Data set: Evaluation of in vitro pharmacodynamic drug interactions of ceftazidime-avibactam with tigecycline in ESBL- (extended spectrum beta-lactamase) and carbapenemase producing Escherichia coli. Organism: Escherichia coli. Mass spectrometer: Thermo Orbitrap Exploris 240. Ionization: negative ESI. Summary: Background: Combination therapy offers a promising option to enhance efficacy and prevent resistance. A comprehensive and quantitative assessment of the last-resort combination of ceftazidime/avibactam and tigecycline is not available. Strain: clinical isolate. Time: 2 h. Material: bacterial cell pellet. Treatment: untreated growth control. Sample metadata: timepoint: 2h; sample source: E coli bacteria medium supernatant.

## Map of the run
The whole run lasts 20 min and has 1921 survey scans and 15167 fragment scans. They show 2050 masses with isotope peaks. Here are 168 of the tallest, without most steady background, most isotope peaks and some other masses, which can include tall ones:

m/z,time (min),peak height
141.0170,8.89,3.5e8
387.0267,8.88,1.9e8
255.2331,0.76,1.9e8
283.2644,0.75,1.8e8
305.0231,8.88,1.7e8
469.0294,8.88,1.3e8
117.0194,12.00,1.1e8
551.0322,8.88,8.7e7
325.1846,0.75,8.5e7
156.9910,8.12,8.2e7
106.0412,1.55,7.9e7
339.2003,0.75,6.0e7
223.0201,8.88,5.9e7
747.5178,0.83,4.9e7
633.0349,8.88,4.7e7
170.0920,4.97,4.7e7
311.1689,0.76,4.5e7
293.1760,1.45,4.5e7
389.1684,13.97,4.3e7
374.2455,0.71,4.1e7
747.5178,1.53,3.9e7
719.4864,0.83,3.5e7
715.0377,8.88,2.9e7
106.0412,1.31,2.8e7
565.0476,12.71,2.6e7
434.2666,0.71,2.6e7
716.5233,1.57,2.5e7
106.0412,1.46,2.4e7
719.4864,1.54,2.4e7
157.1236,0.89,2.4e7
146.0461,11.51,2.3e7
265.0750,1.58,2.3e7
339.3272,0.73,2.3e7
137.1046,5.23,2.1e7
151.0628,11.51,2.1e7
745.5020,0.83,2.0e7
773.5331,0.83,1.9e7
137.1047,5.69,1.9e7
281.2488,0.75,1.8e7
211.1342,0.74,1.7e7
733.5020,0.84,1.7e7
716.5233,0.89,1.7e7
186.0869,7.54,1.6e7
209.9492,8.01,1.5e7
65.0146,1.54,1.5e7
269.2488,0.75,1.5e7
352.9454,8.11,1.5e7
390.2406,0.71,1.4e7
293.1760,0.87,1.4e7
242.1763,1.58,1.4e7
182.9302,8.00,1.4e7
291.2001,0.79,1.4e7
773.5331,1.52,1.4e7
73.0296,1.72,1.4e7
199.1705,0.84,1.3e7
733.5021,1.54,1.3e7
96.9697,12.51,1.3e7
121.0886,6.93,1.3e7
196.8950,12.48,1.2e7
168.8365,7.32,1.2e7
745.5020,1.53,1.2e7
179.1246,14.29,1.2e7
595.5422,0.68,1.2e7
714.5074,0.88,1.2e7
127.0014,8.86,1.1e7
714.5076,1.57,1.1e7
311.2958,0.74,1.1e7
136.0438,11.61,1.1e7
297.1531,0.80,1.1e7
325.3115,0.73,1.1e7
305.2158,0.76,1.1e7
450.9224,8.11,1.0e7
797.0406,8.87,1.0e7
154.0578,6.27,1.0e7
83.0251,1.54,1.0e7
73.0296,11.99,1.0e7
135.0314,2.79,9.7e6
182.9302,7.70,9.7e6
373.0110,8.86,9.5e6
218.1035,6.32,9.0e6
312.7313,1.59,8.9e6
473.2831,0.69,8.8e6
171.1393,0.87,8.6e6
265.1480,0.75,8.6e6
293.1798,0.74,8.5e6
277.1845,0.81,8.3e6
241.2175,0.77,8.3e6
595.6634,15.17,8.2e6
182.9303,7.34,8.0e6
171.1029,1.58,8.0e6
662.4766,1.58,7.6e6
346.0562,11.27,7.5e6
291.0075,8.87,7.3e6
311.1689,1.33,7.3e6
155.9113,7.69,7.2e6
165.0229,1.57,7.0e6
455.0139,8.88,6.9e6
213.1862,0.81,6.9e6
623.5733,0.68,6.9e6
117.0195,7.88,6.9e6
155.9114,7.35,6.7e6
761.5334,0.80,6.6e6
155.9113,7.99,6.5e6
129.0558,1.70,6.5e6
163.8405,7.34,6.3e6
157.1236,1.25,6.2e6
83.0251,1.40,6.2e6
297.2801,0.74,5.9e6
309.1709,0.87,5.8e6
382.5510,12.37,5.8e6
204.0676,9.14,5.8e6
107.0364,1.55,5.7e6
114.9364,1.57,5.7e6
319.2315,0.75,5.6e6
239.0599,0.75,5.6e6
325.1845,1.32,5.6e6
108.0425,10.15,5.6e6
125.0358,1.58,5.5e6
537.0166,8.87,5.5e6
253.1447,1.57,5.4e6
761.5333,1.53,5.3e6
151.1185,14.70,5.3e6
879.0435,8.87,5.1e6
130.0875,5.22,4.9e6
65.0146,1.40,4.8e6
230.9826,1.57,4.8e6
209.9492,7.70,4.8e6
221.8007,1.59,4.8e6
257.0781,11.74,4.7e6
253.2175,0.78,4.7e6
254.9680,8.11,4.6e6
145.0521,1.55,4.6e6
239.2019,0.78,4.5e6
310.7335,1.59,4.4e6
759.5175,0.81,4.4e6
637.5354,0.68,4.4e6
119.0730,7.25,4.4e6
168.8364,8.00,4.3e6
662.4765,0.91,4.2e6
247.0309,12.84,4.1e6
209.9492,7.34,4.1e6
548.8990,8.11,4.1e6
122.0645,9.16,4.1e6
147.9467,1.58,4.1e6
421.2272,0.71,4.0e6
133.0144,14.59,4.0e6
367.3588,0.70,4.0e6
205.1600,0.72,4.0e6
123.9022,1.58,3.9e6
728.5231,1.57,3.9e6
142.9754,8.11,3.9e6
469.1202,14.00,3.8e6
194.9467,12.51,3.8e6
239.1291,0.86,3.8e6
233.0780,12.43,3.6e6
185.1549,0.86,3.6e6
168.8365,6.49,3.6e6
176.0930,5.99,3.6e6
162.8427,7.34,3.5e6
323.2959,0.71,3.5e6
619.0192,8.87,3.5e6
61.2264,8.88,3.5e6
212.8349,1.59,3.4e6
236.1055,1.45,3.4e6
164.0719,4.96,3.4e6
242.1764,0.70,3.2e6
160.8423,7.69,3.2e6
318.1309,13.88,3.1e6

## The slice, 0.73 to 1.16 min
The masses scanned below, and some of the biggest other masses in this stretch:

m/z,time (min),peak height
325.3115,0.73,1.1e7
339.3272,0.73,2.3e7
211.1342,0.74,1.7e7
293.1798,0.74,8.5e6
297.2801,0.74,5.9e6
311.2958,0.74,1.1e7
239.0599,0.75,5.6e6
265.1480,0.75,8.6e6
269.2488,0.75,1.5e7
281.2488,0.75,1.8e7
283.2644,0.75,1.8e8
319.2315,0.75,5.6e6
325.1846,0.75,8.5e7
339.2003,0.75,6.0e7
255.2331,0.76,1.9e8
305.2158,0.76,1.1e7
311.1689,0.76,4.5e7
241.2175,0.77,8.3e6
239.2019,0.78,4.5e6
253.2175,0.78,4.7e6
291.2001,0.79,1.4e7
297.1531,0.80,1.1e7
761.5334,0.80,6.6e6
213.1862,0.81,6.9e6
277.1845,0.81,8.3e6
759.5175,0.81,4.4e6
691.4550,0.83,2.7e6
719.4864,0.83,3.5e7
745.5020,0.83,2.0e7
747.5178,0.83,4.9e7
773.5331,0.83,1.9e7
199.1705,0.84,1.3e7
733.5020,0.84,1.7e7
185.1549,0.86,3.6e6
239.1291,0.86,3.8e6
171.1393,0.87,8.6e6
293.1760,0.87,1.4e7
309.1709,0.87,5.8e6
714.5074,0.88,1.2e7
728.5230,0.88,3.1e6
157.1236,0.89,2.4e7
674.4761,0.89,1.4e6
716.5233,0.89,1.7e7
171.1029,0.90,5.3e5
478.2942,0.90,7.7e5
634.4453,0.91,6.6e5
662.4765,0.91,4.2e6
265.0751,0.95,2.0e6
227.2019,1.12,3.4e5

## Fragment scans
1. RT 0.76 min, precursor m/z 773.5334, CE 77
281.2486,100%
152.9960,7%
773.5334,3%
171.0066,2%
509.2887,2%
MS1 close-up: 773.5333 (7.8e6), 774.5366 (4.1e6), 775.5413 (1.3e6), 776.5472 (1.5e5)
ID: Fragments are those of a phosphatidylglycerol (or its isomer BMP). Mass fits PG 18:1_18:1, C42H79O10P, as [M-H]-.
Peak assignments: 773.5334 precursor | 281.2486 C18H33O2- | 152.9960 C3H6O5P-

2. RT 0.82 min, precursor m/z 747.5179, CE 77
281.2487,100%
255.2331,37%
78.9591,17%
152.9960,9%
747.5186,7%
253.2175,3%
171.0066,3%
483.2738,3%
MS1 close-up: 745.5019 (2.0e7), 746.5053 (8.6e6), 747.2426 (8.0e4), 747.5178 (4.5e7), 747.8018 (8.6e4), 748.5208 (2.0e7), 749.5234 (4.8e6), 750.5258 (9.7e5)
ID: [M-H]- of PG 16:0_18:1, C40H77O10P (rule-based lipid annotation). Double-bond positions are not determined.
Peak assignments: 747.5186 precursor | 281.2487 C18H33O2- | 255.2331 C16H31O2- | 152.9960 C3H6O5P- | 78.9591 O3P-

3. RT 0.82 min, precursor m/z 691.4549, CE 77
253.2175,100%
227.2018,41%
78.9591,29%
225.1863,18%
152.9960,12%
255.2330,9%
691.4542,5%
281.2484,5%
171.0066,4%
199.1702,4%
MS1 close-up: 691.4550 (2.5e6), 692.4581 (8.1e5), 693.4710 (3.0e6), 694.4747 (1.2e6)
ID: The fragments point to phosphatidylglycerol (or its isomer BMP): PG 14:0_16:1, C36H69O10P, [M-H]-.
Peak assignments: 691.4542 precursor | 281.2484 C18H33O2- | 255.2330 C16H31O2- | 253.2175 C16H29O2- | 227.2018 C14H27O2- | 225.1863 C14H25O2- | 171.0066 C3H8O6P- | 152.9960 C3H6O5P- | 78.9591 O3P-

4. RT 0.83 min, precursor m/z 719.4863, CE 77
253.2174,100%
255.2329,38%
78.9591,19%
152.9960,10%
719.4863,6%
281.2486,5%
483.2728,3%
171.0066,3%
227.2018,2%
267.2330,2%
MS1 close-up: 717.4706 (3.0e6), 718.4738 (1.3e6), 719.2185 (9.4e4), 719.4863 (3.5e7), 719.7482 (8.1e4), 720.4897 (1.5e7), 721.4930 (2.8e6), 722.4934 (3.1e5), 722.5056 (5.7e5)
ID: [M-H]- of PG 16:0_16:1, C38H73O10P (rule-based lipid annotation). Chain lengths come from the fragments; sn-positions and double-bond positions are open.
Peak assignments: 719.4863 precursor | 281.2486 C18H33O2- | 255.2329 C16H31O2- | 253.2174 C16H29O2- | 152.9960 C3H6O5P- | 78.9591 O3P-

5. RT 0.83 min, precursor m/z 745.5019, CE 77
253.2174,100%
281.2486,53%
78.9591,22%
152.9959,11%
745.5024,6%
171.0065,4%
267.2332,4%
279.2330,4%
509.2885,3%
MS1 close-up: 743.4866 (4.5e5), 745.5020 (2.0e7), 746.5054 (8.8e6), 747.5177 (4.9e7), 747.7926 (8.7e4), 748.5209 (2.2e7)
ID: [M-H]- of PG 16:1_18:1, C40H75O10P (rule-based lipid annotation). Double-bond positions are not determined.
Peak assignments: 745.5024 precursor | 281.2486 C18H33O2- | 253.2174 C16H29O2- | 152.9959 C3H6O5P- | 78.9591 O3P-

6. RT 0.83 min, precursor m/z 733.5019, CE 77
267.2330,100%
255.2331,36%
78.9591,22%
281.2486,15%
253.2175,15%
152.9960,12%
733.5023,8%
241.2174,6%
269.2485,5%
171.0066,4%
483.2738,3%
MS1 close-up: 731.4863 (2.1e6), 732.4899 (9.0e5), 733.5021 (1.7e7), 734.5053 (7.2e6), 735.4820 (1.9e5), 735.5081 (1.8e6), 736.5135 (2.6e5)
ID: PG 16:0_17:1, C39H75O10P, [M-H]-; phosphatidylglycerol (or its isomer BMP) by its class-specific fragments. Double-bond positions are not determined.
Peak assignments: 733.5023 precursor | 281.2486 C18H33O2- | 269.2485 C17H33O2- | 267.2330 C17H31O2- | 255.2331 C16H31O2- | 253.2175 C16H29O2- | 241.2174 C15H29O2- | 152.9960 C3H6O5P- | 78.9591 O3P-

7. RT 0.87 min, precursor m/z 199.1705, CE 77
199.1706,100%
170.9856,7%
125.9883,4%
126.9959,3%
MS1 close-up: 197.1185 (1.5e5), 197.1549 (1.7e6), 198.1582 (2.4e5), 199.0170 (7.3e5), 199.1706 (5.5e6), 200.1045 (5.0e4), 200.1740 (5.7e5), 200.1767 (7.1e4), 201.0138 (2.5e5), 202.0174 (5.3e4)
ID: Composition C12H23O2-; not identified further.

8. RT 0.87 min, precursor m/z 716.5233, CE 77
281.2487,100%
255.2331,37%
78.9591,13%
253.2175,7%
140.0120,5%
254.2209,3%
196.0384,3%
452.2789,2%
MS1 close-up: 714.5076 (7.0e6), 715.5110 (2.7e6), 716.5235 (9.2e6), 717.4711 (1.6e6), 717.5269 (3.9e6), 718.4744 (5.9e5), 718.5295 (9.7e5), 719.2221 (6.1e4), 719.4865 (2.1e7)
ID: phosphatidylethanolamine; PE 16:0_18:1; C39H76NO8P; [M-H]-.
Peak assignments: 281.2487 C18H33O2- | 255.2331 C16H31O2- | 253.2175 C16H29O2- | 140.0120 C2H7NO4P- | 78.9591 O3P-

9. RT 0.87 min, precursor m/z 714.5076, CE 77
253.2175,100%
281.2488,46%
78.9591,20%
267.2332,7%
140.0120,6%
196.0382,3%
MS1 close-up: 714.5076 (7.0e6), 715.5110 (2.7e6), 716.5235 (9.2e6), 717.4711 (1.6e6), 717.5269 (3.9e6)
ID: Lipid: PE 16:1_18:1 (C39H74NO8P, [M-H]-).
Peak assignments: 281.2488 C18H33O2- | 267.2332 C17H31O2- | 253.2175 C16H29O2- | 140.0120 C2H7NO4P- | 78.9591 O3P-

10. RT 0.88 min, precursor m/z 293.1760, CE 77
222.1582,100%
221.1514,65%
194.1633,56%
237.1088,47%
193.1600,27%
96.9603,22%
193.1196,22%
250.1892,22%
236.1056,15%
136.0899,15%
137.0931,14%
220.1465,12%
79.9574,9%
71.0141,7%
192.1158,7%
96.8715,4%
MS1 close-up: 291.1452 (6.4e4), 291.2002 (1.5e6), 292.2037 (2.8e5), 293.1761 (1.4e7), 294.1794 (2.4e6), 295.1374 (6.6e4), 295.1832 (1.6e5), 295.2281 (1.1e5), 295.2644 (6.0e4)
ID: Ion formula probably C17H25O4-. Some main peaks are unassigned, so the spectrum may be mixed.

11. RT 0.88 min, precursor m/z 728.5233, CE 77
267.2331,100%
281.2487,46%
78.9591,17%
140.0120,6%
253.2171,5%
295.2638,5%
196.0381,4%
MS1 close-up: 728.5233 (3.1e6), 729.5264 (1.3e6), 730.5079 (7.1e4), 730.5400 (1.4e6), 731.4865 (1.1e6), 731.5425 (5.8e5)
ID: Fragments are those of a phosphatidylethanolamine. Mass fits PE 17:1_18:1, C40H76NO8P, as [M-H]-.
Peak assignments: 295.2638 C19H35O2- | 281.2487 C18H33O2- | 267.2331 C17H31O2- | 253.2171 C16H29O2- | 140.0120 C2H7NO4P- | 78.9591 O3P-

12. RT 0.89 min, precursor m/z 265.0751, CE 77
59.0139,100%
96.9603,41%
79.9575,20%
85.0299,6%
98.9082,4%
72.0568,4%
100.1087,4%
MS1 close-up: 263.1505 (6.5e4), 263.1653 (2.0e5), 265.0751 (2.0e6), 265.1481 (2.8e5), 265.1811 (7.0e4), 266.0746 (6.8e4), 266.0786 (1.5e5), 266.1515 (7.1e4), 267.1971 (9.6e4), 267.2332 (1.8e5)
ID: Ion formula probably C10H17O6S-. A better scan would help confirm this. (p = 0.89).
Peak assignments: 96.9603 HO4S- | 85.0299 C4H5O2- | 59.0139 C2H3O2-

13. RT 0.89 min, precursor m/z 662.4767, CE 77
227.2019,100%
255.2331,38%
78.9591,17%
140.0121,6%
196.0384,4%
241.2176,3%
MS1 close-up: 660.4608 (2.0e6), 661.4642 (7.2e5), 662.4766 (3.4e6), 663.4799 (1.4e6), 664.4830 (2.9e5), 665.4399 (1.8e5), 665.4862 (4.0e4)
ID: [M-H]- of PE 14:0_16:0, C35H70NO8P (rule-based lipid annotation).
Peak assignments: 255.2331 C16H31O2- | 227.2019 C14H27O2- | 140.0121 C2H7NO4P- | 78.9591 O3P-

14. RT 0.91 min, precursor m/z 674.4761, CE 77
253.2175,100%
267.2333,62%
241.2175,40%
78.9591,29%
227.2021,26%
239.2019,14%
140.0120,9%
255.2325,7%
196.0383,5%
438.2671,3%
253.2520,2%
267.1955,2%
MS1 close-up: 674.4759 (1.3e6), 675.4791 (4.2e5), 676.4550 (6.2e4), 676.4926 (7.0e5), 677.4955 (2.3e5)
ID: Lipid: PE 31:1 (C36H70NO8P, [M-H]-).
Peak assignments: 267.2333 C17H31O2- | 255.2325 C16H31O2- | 253.2175 C16H29O2- | 241.2175 C15H29O2- | 239.2019 C15H27O2- | 227.2021 C14H27O2- | 196.0383 C5H11NO5P- | 140.0120 C2H7NO4P- | 78.9591 O3P-

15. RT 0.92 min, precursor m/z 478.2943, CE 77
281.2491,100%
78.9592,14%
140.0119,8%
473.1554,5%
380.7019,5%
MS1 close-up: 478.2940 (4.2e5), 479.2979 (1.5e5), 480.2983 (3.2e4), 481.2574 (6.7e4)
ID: Level 3: LPE 18:1 | C23H46NO7P | [M-H]-.
Peak assignments: 281.2491 C18H33O2- | 140.0119 C2H7NO4P- | 78.9592 O3P-

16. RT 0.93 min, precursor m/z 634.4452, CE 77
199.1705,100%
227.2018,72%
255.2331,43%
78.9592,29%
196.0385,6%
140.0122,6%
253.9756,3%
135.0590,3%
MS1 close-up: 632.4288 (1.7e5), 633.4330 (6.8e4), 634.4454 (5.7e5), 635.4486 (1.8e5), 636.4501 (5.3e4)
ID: [M-H]- of PE 28:0, C33H66NO8P (rule-based lipid annotation). Sum composition; the individual chains are not resolved.
Peak assignments: 255.2331 C16H31O2- | 227.2018 C14H27O2- | 199.1705 C12H23O2- | 196.0385 C5H11NO5P- | 140.0122 C2H7NO4P- | 78.9592 O3P-

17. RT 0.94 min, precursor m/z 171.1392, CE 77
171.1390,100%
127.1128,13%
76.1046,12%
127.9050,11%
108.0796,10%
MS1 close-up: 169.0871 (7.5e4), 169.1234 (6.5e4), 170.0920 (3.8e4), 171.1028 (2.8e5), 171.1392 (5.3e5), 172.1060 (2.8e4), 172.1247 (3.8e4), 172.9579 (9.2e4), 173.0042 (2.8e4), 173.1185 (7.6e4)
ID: Ion C10H19O2-, likely [M-H]- of C10H20O2; structure open.

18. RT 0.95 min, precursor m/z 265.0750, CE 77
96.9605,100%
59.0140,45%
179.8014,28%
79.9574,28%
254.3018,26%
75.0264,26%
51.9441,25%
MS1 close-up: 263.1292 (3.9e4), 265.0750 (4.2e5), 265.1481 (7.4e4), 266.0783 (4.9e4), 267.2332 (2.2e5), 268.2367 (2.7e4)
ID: Ion formula probably C10H17O6S-. (p = 0.72).
Peak assignments: 96.9605 HO4S- | 59.0140 C2H3O2-

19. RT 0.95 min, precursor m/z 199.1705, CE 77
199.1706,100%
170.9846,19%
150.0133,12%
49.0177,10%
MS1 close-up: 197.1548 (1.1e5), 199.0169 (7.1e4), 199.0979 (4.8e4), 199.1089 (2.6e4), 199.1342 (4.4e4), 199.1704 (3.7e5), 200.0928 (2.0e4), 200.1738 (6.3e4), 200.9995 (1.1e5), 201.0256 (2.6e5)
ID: Composition C12H23O2-; not identified further.

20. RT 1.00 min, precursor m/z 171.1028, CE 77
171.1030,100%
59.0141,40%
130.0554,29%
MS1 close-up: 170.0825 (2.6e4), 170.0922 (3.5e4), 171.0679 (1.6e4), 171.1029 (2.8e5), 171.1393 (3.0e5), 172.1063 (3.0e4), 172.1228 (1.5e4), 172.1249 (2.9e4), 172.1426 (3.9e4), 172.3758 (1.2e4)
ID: Ion C9H15O3-, likely [M-H]- of C9H16O3; structure open. A better scan would help confirm this. (p = 0.83) The spectrum may be mixed.
Peak assignments: 171.1030 precursor | 59.0141 C2H3O2-
Ranked candidates for C9H16O3 [M-H]-: 3-acetyl-4,4-dimethylpentanoic acid, CC(=O)C(CC(=O)O)C(C)(C)C: 6% | 7-methyl-4-oxo-octanoic acid, CC(C)CCC(=O)CCC(=O)O: 5% | other: 89%

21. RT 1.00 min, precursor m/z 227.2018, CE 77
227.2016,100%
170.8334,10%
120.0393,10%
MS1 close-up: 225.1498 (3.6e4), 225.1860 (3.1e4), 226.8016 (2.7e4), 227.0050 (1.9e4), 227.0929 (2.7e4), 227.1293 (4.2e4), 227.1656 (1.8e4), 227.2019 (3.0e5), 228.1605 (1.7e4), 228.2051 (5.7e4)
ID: Composition C14H27O2-; not identified further. A better scan would help confirm this.

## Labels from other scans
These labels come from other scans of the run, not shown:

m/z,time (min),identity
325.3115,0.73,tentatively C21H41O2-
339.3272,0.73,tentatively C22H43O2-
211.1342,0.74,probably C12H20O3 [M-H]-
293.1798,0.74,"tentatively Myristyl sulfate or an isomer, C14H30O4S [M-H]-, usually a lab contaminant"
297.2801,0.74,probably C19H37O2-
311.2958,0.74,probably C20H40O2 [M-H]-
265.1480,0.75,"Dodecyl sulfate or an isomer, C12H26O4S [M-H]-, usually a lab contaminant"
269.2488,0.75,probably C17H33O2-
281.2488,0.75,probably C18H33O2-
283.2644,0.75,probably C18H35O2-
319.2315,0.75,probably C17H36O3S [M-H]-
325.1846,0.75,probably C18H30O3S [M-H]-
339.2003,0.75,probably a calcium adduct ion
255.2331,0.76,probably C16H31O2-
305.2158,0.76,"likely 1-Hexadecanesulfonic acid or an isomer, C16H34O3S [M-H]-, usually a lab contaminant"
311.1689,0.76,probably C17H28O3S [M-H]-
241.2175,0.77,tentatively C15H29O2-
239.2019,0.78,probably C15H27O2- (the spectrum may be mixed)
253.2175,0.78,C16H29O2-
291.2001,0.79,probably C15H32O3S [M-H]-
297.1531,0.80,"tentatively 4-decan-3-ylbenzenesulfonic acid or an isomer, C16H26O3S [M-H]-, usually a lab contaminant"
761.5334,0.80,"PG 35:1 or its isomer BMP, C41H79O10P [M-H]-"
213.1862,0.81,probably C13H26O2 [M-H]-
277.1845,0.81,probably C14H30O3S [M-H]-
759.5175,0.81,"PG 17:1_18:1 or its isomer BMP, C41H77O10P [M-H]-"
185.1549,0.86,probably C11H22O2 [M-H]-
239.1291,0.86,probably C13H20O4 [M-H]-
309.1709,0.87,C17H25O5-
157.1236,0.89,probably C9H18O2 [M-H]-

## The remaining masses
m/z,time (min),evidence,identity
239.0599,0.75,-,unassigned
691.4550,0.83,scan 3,"PG 14:0_16:1 or its isomer BMP, C36H69O10P [M-H]-"
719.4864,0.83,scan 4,"PG 16:0_16:1 or its isomer BMP, C38H73O10P [M-H]-"
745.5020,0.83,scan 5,"PG 16:1_18:1 or its isomer BMP, C40H75O10P [M-H]-"
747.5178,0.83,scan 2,"PG 16:0_18:1 or its isomer BMP, C40H77O10P [M-H]-"
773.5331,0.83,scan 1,"PG 18:1_18:1 or its isomer BMP, C42H79O10P [M-H]-"
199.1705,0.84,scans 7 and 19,probably C12H23O2-
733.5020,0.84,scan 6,"PG 16:0_17:1 or its isomer BMP, C39H75O10P [M-H]-"
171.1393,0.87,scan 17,probably C10H20O2 [M-H]-
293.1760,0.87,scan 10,tentatively C17H25O4- (the spectrum may be mixed)
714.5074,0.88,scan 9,"PE 16:1_18:1, C39H74NO8P [M-H]-"
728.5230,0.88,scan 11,"PE 17:1_18:1, C40H76NO8P [M-H]-"
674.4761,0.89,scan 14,"PE 31:1, C36H70NO8P [M-H]-"
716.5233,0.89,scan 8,"PE 16:0_18:1, C39H76NO8P [M-H]-"
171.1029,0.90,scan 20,probably C9H16O3 [M-H]- (the spectrum may be mixed)
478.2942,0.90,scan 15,"LPE 18:1, C23H46NO7P [M-H]-"
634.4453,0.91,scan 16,"PE 28:0, C33H66NO8P [M-H]-"
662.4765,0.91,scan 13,"PE 14:0_16:0, C35H70NO8P [M-H]-"
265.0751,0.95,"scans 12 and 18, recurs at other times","tentatively C10H17O6S- (perhaps background, or a peak's tail)"
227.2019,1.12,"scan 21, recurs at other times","probably C14H27O2- (perhaps background, or a peak's tail)"